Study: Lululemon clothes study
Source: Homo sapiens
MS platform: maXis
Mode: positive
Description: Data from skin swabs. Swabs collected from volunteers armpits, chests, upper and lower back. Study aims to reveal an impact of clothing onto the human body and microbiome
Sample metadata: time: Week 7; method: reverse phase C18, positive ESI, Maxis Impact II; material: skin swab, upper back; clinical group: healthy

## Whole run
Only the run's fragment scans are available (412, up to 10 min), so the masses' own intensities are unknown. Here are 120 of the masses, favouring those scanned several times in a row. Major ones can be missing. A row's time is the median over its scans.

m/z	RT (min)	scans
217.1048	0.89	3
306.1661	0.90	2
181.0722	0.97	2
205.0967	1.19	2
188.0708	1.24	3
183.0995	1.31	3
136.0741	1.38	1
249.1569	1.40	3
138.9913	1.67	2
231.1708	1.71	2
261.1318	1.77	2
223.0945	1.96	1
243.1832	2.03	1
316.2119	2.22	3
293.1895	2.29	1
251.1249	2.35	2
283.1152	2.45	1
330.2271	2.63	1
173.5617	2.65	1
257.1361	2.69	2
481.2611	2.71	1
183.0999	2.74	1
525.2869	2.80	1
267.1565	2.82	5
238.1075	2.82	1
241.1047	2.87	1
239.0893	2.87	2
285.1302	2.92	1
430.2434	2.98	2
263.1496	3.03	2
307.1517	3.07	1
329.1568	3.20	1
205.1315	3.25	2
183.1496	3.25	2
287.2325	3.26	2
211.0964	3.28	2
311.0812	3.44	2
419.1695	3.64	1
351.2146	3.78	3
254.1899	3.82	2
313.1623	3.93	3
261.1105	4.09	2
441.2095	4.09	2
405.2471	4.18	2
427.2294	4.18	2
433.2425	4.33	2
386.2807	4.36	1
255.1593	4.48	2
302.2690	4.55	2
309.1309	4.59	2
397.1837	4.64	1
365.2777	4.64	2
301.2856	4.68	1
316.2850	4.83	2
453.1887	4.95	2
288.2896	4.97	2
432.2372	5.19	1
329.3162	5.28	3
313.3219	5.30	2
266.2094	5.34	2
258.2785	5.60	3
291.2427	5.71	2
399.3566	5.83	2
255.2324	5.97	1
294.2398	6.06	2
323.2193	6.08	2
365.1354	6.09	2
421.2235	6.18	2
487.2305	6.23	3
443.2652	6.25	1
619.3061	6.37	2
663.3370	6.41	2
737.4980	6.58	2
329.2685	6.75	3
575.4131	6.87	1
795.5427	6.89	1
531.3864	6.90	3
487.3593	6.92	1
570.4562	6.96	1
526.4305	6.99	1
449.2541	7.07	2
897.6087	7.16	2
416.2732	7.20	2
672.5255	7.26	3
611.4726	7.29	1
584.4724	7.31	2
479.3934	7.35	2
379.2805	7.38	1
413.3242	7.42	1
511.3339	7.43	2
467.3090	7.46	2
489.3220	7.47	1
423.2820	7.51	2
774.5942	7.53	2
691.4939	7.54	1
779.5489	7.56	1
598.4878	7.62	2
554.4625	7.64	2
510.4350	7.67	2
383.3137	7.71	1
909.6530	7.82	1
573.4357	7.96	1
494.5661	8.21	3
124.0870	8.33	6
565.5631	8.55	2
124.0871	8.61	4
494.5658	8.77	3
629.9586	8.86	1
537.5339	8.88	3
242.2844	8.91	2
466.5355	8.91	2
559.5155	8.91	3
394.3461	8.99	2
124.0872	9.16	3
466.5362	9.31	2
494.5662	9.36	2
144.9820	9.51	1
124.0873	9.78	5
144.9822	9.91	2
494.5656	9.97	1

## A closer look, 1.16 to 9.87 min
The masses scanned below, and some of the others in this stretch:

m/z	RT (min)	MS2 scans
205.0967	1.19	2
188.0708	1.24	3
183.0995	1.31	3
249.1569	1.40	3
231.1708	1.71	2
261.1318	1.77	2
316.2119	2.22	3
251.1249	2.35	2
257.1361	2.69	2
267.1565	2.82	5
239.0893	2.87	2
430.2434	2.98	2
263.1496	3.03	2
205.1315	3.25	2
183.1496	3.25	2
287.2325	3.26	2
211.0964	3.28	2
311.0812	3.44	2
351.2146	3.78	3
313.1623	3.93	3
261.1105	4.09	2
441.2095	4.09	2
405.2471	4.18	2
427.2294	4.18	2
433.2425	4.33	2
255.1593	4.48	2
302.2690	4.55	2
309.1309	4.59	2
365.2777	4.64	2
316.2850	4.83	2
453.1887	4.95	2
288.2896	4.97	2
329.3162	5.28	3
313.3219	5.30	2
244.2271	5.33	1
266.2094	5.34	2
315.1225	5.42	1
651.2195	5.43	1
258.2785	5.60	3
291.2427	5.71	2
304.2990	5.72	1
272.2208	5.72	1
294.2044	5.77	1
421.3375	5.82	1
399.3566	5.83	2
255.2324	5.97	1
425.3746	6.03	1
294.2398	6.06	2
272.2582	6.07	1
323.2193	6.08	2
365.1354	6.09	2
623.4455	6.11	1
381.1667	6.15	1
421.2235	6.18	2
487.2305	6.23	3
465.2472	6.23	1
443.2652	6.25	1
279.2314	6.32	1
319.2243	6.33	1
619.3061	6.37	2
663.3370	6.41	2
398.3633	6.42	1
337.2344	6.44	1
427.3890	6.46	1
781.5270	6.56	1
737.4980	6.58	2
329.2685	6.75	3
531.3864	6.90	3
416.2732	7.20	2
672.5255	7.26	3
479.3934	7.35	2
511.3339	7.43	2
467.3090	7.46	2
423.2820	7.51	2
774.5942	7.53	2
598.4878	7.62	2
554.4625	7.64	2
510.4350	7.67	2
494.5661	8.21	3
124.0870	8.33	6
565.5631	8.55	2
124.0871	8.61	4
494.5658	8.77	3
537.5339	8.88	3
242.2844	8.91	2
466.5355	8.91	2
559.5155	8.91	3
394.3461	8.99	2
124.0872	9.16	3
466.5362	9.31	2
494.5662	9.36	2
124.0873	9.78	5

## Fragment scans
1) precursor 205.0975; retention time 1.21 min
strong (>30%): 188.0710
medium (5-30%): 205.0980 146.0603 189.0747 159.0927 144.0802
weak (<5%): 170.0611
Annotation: [M+H]+ of Tryptophan (C11H12N2O2); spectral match. c12ccccc1c(CC(N)C(=O)O)c[nH]2 The isomer O=C(O)CNCc1c[nH]c2ccccc12 fits about as well.
Annotated peaks: 205.0980 C11H13N2O2+ (precursor) | 188.0710 C11H10NO2+ loss of NH3 | 170.0611 C11H8NO+ loss of H2O + NH3 | 159.0927 C10H11N2+ loss of CH2O2 | 146.0603 C9H8NO+ loss of C2H5NO | 144.0802 C10H10N+ loss of CH3NO2

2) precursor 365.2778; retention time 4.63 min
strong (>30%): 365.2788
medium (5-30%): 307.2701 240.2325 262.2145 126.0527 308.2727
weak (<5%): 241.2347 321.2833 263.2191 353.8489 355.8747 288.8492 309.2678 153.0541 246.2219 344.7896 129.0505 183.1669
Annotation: [M+Na]+ of C19H38N2O3: Lauramidopropyl betaine, CCCCCCCCCCCC(=O)NCCC[N+](C)(C)CC(=O)[O-], or an isomer much like it. Confidence 0.92. Likely class: Carboxylic acids and derivatives.
Annotated peaks: 365.2788 C19H38N2NaO3+ (precursor) | 307.2701 C17H36N2NaO+ loss of C2H2O2 | 240.2325 C15H30NO+ | 129.0505 C4H10NaO3+ | 126.0527 C4H9NNaO2+

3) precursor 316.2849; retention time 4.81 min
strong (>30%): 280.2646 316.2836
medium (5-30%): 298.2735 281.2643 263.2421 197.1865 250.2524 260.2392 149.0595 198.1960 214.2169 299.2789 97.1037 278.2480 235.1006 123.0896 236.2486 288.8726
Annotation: The ion is C18H38NO3+. Confidence 0.92.
Possible structures for C18H34O3 [M+NH4]+ (probability): 0.14 FA 18:1+1O, CCCCCCCCC1OC1CCCCCCCC(=O)O | 0.86 not listed
Annotated peaks: 316.2836 C18H38NO3+ (precursor) | 298.2735 C18H36NO2+ loss of H2O | 280.2646 C18H34NO+ loss of 2 H2O | 250.2524 C17H32N+ | 214.2169 C13H28NO+

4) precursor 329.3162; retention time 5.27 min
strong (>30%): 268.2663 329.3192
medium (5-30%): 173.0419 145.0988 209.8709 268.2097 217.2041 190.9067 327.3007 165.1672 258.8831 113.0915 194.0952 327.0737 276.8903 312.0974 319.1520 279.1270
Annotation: Ion C19H41N2O2+, likely [M+H]+ of C19H40N2O2; structure open. This scan alone may not settle the call. Confidence 0.84.
Possible structures for C19H40N2O2 [M+H]+ (probability): 0.33 N,N-dimethyl-3-(tetradecanoylamino)propan-1-amine oxide, CCCCCCCCCCCCCC(=O)NCCC[N+](C)(C)[O-] | 0.03 6-(2-hydroxyethylamino)-N-undecylhexanamide, CCCCCCCCCCCNC(=O)CCCCCNCCO | 0.64 not listed
Annotated peaks: 329.3192 C19H41N2O2+ (precursor) | 268.2663 C17H34NO+ loss of C2H7NO | 145.0988 C6H13N2O2+

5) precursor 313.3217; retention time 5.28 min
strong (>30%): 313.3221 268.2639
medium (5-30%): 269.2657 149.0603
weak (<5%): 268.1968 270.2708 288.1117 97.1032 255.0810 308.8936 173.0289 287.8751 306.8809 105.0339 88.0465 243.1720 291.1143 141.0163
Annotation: Ion C19H41N2O+, likely [M+H]+ of C19H40N2O; structure open. This scan alone may not settle the call. Confidence 0.75.
Possible structures for C19H40N2O [M+H]+ (probability): 0.12 N-[3-(dimethylamino)propyl]tetradecanamide, CCCCCCCCCCCCCC(=O)NCCCN(C)C | 0.88 not listed
Annotated peaks: 313.3221 C19H41N2O+ (precursor) | 268.2639 C17H34NO+ loss of C2H7N

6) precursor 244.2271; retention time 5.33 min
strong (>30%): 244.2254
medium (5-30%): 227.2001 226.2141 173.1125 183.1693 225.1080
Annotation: Ion C14H30NO2+, likely [M+H]+ of C14H29NO2; structure open. Confidence 0.91.
Possible structures for C14H29NO2 [M+H]+ (probability): 0.42 N-lauroylethanolamine, CCCCCCCCCCCC(=O)NCCO | 0.10 N-decyl-4-hydroxybutanamide, CCCCCCCCCCNC(=O)CCCO | 0.08 5-hydroxy-N-(7-methyloctyl)pentanamide, CC(C)CCCCCCNC(=O)CCCCO | 0.40 not listed
Annotated peaks: 244.2254 C14H30NO2+ (precursor) | 227.2001 C14H27O2+ loss of NH3 | 226.2141 C14H28NO+ loss of H2O

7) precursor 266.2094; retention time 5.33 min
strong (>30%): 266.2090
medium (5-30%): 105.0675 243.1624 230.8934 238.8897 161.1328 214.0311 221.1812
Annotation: Elutes with scan 6, and together they fit one molecule, C14H29NO2, as [M+H]+ there and [M+Na]+ here. The ion is then C14H29NNaO2+.

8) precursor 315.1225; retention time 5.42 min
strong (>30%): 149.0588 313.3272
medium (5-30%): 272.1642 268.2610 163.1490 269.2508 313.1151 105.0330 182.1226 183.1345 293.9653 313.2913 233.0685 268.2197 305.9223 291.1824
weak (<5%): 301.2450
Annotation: Tentatively Diethylene glycol dibenzoate, O=C(OCCOCCOC(=O)c1ccccc1)c1ccccc1 (C18H18O5, [M+H]+). Some main peaks are unassigned, so the spectrum may be mixed.

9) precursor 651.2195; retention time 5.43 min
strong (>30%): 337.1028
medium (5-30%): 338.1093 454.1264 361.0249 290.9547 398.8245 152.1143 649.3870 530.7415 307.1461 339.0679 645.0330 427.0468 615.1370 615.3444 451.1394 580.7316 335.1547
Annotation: Comes out with scan 8, and the two masses fit one molecule, C18H18O5, as [M+H]+ there and [2M+Na]+ here. [2M+Na]+ of C18H18O5, probably Diethylene glycol dibenzoate, O=C(OCCOCCOC(=O)c1ccccc1)c1ccccc1. This ion alone may not settle the call. Confidence 0.90.

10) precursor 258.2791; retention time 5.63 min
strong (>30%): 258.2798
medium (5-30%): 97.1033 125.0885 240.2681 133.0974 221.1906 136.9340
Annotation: Tentative composition C16H36NO+. This scan alone may not settle the call.

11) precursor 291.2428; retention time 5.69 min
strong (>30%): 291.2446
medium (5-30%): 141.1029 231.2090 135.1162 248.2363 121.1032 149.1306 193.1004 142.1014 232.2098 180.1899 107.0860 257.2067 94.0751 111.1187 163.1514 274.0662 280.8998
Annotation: The ion is C18H31N2O+. This scan alone may not settle the call.

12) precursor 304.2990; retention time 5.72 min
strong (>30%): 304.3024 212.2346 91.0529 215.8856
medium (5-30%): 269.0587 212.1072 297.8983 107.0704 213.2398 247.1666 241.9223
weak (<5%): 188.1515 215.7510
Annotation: The ion is C21H38N+. Some main peaks are unassigned, so the spectrum may be mixed.

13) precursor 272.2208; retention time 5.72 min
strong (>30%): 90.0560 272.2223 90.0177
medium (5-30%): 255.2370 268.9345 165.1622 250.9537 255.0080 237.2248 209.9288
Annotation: [M+H]+ of C15H29NO3; a weak lead is N-Dodecanoyl-N-methylglycine, CCCCCCCCCCCC(=O)N(C)CC(=O)O or something close to it. Confidence 0.52. Likely class: Carboxylic acids and derivatives.
Annotated peaks: 272.2223 C15H30NO3+ (precursor) | 165.1622 C12H21+ | 90.0560 C3H8NO2+ | 90.0177 C2H4NO3+

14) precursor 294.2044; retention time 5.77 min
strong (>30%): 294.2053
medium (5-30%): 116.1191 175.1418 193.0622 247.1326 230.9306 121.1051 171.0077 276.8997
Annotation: Comes out with scan 13, and the two masses fit one molecule, C15H29NO3, as [M+H]+ there and [M+Na]+ here. The ion is then C15H29NNaO3+.

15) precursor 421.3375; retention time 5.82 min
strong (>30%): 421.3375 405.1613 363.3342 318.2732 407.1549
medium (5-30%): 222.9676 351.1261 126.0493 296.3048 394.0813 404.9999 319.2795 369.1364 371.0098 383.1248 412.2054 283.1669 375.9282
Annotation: The ion is C23H46N2NaO3+. This ion alone may not settle the call. Some main peaks are unassigned, so the spectrum may be mixed.

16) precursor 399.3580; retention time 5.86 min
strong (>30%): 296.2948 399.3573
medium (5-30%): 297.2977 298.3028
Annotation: [M+H]+ of C23H46N2O3; probably pendecamaine, CCCCCCCCCCCCCCCC(=O)NCCC[N+](C)(C)CC(=O)[O-] or a near isomer. Confidence 0.80. Likely class: Carboxylic acids and derivatives.
Annotated peaks: 399.3573 C23H47N2O3+ (precursor) | 296.2948 C19H38NO+

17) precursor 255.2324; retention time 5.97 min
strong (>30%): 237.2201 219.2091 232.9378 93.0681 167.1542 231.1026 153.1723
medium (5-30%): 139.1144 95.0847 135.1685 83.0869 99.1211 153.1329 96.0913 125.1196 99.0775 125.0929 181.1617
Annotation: The ion is C16H31O2+. Some main peaks are unassigned, so the spectrum may be mixed.

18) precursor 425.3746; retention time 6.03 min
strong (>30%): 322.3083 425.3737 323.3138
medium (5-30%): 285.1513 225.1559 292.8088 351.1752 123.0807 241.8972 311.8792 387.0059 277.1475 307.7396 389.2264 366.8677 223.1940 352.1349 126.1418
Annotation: Tentative composition C25H49N2O3+. Some main peaks are unassigned, so the spectrum may be mixed.

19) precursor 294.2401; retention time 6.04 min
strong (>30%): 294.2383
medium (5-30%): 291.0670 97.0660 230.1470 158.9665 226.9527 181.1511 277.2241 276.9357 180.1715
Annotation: The ion is C16H33NNaO2+. This ion alone may not settle the call.

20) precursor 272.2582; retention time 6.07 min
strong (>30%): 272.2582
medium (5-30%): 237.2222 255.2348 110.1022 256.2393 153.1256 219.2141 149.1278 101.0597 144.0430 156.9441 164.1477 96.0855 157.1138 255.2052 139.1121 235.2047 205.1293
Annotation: The ion is C16H34NO2+.

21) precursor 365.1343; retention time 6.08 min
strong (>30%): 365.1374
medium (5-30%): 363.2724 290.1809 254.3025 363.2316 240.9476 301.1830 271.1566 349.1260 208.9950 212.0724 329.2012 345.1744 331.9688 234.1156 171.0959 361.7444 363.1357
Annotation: The ion is C20H22NaO5+. This ion alone may not settle the call. Some main peaks are unassigned, so the spectrum may be mixed.

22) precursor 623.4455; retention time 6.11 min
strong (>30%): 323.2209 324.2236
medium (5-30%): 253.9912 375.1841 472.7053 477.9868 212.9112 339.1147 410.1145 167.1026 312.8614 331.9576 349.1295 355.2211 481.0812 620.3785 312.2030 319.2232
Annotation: Tentative composition C34H64NaO8+. This ion alone may not settle the call. Some main peaks are unassigned, so the spectrum may be mixed.

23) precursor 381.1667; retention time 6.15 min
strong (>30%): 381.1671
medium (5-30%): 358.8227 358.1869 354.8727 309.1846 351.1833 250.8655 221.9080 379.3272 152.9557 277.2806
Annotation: Tentative composition C21H26NaO5+.

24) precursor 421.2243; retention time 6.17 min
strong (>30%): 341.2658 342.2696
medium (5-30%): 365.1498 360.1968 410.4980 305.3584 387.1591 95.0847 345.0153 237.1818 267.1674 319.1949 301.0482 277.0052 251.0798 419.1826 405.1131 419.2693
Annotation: The ion is C18H38NaO7S+. This scan alone may not settle the call. Some main peaks are unassigned, so the spectrum may be mixed.

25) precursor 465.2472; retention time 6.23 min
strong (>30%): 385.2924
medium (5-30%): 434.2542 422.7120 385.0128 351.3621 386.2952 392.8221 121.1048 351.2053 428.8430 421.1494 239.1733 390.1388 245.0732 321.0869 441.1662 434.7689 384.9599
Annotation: Tentative composition C20H42NaO8S+. This ion alone may not settle the call.

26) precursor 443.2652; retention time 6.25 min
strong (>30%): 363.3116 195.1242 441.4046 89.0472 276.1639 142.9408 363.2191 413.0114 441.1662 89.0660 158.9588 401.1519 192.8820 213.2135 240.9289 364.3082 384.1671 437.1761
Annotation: Tentative composition C20H43O8S+. This scan alone may not settle the call. Some main peaks are unassigned, so the spectrum may be mixed.

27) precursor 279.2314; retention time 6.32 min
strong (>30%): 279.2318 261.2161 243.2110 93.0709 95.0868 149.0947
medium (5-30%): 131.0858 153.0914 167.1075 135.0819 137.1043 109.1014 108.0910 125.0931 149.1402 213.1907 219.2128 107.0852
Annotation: The ion is C18H31O2+.

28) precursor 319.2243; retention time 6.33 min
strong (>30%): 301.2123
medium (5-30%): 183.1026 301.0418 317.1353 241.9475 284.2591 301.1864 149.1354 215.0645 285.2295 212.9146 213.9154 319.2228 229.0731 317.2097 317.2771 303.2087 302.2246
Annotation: Tentative composition C20H31O3+. This scan alone may not settle the call. Some main peaks are unassigned, so the spectrum may be mixed.

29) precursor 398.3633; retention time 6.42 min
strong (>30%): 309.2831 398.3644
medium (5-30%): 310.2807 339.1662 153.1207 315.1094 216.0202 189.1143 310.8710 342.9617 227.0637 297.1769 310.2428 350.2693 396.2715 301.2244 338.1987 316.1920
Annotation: Tentative composition C24H48NO3+. This scan alone may not settle the call. Some main peaks are unassigned, so the spectrum may be mixed.

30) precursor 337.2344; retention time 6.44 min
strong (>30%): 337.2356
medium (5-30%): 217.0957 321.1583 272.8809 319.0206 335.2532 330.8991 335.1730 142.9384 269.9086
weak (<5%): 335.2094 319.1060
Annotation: The ion is C18H34NaO4+. This ion alone may not settle the call.

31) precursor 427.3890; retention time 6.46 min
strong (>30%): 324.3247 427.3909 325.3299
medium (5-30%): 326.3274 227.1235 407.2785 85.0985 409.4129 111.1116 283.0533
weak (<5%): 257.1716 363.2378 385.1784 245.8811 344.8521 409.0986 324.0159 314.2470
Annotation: Tentative composition C25H51N2O3+. Confidence 0.58.
Possible structures for C25H50N2O3 [M+H]+ (probability): 0.38 carboxymethyl-dimethyl-[3-(octadecanoylamino)propyl]azanium, CCCCCCCCCCCCCCCCCC(=O)NCCC[N+](C)(C)CC(=O)[O-] | 0.04 CC(C)CCCCCCCCCCCCCCC(=O)NCCC[N+](C)(C)CC(=O)[O-] | 0.58 not listed
Annotated peaks: 427.3909 C25H51N2O3+ (precursor) | 324.3247 C21H42NO+

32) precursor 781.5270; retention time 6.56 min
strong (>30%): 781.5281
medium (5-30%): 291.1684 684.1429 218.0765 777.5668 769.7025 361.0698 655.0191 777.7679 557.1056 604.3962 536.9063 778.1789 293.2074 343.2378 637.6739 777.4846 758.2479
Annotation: Tentative composition C38H78NaO14+. This ion alone may not settle the call.

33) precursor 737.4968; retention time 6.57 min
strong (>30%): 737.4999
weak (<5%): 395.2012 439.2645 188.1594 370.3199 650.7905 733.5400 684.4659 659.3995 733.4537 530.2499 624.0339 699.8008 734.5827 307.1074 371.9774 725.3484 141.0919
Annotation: Tentative composition C36H74NaO13+. This ion alone may not settle the call.

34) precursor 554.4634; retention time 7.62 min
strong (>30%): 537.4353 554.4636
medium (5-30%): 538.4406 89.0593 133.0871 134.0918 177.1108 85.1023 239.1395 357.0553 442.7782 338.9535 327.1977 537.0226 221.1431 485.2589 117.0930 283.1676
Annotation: The ion is C29H64NO8+. This ion alone may not settle the call. Confidence 0.93.
Annotated peaks: 554.4636 C29H64NO8+ (precursor) | 537.4353 C29H61O8+ loss of NH3 | 327.1977 C14H31O8+ | 85.1023 C6H13+

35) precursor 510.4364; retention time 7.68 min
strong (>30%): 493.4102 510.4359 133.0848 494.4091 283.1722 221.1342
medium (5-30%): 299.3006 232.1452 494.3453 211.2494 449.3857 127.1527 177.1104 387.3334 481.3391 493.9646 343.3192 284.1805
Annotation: The ion is C27H60NO7+. This ion alone may not settle the call. Confidence 0.96.
Annotated peaks: 510.4359 C27H60NO7+ (precursor) | 494.4091 C26H56NO7+ loss of CH4 | 493.4102 C27H57O7+ loss of NH3 | 449.3857 C25H53O6+ loss of C2H7NO | 283.1722 C12H27O7+

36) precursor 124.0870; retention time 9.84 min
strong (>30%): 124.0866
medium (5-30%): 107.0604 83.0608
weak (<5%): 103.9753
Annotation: The ion is C6H10N3+. Confidence 1.00.
Annotated peaks: 124.0866 C6H10N3+ (precursor) | 107.0604 C6H7N2+ loss of NH3 | 83.0608 C4H7N2+ loss of C2H3N

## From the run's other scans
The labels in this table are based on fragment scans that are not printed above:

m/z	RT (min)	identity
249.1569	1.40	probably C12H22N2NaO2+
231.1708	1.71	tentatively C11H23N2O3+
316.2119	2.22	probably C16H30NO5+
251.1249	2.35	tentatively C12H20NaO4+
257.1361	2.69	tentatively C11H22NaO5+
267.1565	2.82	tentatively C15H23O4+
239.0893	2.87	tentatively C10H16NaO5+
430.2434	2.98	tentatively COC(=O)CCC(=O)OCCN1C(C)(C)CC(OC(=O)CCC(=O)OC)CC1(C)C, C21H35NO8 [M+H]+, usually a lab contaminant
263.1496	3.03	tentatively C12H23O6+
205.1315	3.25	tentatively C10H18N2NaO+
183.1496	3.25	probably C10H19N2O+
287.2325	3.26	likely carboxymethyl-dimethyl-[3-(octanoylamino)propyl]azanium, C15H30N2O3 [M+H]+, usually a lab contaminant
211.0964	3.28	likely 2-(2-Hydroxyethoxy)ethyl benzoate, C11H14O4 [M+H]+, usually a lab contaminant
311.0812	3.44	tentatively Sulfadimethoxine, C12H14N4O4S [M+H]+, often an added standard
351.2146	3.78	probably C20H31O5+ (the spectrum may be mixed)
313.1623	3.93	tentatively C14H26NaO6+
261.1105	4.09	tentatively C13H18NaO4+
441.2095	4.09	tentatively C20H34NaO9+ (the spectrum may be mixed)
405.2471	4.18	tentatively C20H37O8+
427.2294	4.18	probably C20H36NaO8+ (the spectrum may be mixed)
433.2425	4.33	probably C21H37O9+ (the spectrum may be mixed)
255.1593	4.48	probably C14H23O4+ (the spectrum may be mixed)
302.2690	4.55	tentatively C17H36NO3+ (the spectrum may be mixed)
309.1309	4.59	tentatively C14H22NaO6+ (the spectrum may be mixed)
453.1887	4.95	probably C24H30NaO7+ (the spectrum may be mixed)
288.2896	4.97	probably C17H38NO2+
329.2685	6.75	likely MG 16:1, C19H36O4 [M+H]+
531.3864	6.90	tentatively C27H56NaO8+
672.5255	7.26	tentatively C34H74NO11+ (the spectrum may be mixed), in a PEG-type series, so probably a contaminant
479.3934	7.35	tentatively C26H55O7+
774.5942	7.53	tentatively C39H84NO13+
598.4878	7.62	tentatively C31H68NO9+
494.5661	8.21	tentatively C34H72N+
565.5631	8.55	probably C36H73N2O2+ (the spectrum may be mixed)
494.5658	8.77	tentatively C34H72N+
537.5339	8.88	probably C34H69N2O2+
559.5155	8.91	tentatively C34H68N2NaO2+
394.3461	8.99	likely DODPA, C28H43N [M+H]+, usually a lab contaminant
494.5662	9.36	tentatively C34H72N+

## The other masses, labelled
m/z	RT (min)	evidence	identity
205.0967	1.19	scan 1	putatively Tryptophan or an isomer, C11H12N2O2 [M+H]+
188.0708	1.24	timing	probably [M+H-NH3]+ of the molecule that gives 205.0967 (putatively Tryptophan or an isomer)
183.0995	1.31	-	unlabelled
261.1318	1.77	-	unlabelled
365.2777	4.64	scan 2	Lauramidopropyl betaine or an isomer, C19H38N2O3 [M+Na]+, usually a lab contaminant
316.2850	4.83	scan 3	C18H38NO3+
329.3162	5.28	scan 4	probably C19H40N2O2 [M+H]+
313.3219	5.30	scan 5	probably C19H40N2O [M+H]+
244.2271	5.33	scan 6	probably C14H29NO2 [M+H]+
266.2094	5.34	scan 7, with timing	probably [M+Na]+ of the molecule that gives 244.2271 (C14H29NO2)
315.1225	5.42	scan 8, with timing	probably [M+H]+ of the molecule that gives 651.2195 (likely Diethylene glycol dibenzoate), usually a lab contaminant
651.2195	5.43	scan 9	likely Diethylene glycol dibenzoate, C18H18O5 [2M+Na]+, usually a lab contaminant
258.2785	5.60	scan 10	tentatively C16H36NO+
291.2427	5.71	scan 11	probably C18H31N2O+
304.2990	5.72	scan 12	probably C21H38N+ (the spectrum may be mixed)
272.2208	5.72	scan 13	tentatively N-Dodecanoyl-N-methylglycine or an isomer, C15H29NO3 [M+H]+, usually a lab contaminant
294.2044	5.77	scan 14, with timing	probably [M+Na]+ of the molecule that gives 272.2208 (tentatively N-Dodecanoyl-N-methylglycine or an isomer), usually a lab contaminant
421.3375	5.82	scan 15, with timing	probably [M+Na]+ of the molecule that gives 399.3566 (likely pendecamaine or an isomer), usually a lab contaminant
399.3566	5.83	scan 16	likely pendecamaine or an isomer, C23H46N2O3 [M+H]+, usually a lab contaminant
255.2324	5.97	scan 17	probably C16H31O2+ (the spectrum may be mixed)
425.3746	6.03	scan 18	tentatively C25H49N2O3+ (the spectrum may be mixed)
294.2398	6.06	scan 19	probably C16H33NNaO2+
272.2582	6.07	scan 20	probably C16H34NO2+
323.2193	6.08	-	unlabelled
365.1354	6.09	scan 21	probably C20H22NaO5+ (the spectrum may be mixed)
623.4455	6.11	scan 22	tentatively C34H64NaO8+ (the spectrum may be mixed)
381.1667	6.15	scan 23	tentatively C21H26NaO5+
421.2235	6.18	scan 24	probably C18H38NaO7S+ (the spectrum may be mixed)
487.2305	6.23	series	probably an ethoxylated polymer, one of a series with steps of C2H4O
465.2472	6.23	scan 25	tentatively C20H42NaO8S+
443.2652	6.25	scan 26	tentatively C20H43O8S+ (the spectrum may be mixed)
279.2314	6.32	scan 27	probably C18H31O2+
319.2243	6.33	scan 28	tentatively C20H31O3+ (the spectrum may be mixed)
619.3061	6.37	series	probably an ethoxylated polymer, one of a series with steps of C2H4O
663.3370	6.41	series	probably an ethoxylated polymer, one of a series with steps of C2H4O
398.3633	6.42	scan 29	tentatively C24H48NO3+ (the spectrum may be mixed)
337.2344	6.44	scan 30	probably C18H34NaO4+
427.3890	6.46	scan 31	tentatively C25H51N2O3+
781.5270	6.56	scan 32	tentatively C38H78NaO14+
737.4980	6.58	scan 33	tentatively C36H74NaO13+
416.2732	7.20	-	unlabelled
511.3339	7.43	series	probably an ethoxylated polymer, one of a series with steps of C2H4O
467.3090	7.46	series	probably an ethoxylated polymer, one of a series with steps of C2H4O
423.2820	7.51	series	probably an ethoxylated polymer, one of a series with steps of C2H4O
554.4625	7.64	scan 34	probably C29H64NO8+
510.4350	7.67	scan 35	probably C27H60NO7+
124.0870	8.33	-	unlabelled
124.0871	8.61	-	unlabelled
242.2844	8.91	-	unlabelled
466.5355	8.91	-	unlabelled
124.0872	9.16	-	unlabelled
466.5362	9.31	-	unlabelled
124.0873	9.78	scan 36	C6H10N3+

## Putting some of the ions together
- At 1.19 min, 2 masses probably come from one molecule, putatively Tryptophan or an isomer (C11H12N2O2): 205.0967 [M+H]+ and 188.0708 [M+H-NH3]+.
- At 5.33 min, 2 masses probably come from one molecule, C14H29NO2: 244.2271 [M+H]+ and 266.2094 [M+Na]+.
- At 5.43 min, 2 masses probably come from one molecule, likely Diethylene glycol dibenzoate (C18H18O5), usually a lab contaminant: 651.2195 [2M+Na]+ and 315.1225 [M+H]+.
- At 5.72 min, 2 masses probably come from one molecule, tentatively N-Dodecanoyl-N-methylglycine or an isomer (C15H29NO3), usually a lab contaminant: 272.2208 [M+H]+ and 294.2044 [M+Na]+.
- At 5.83 min, 2 masses probably come from one molecule, likely pendecamaine or an isomer (C23H46N2O3), usually a lab contaminant: 399.3566 [M+H]+ and 421.3375 [M+Na]+.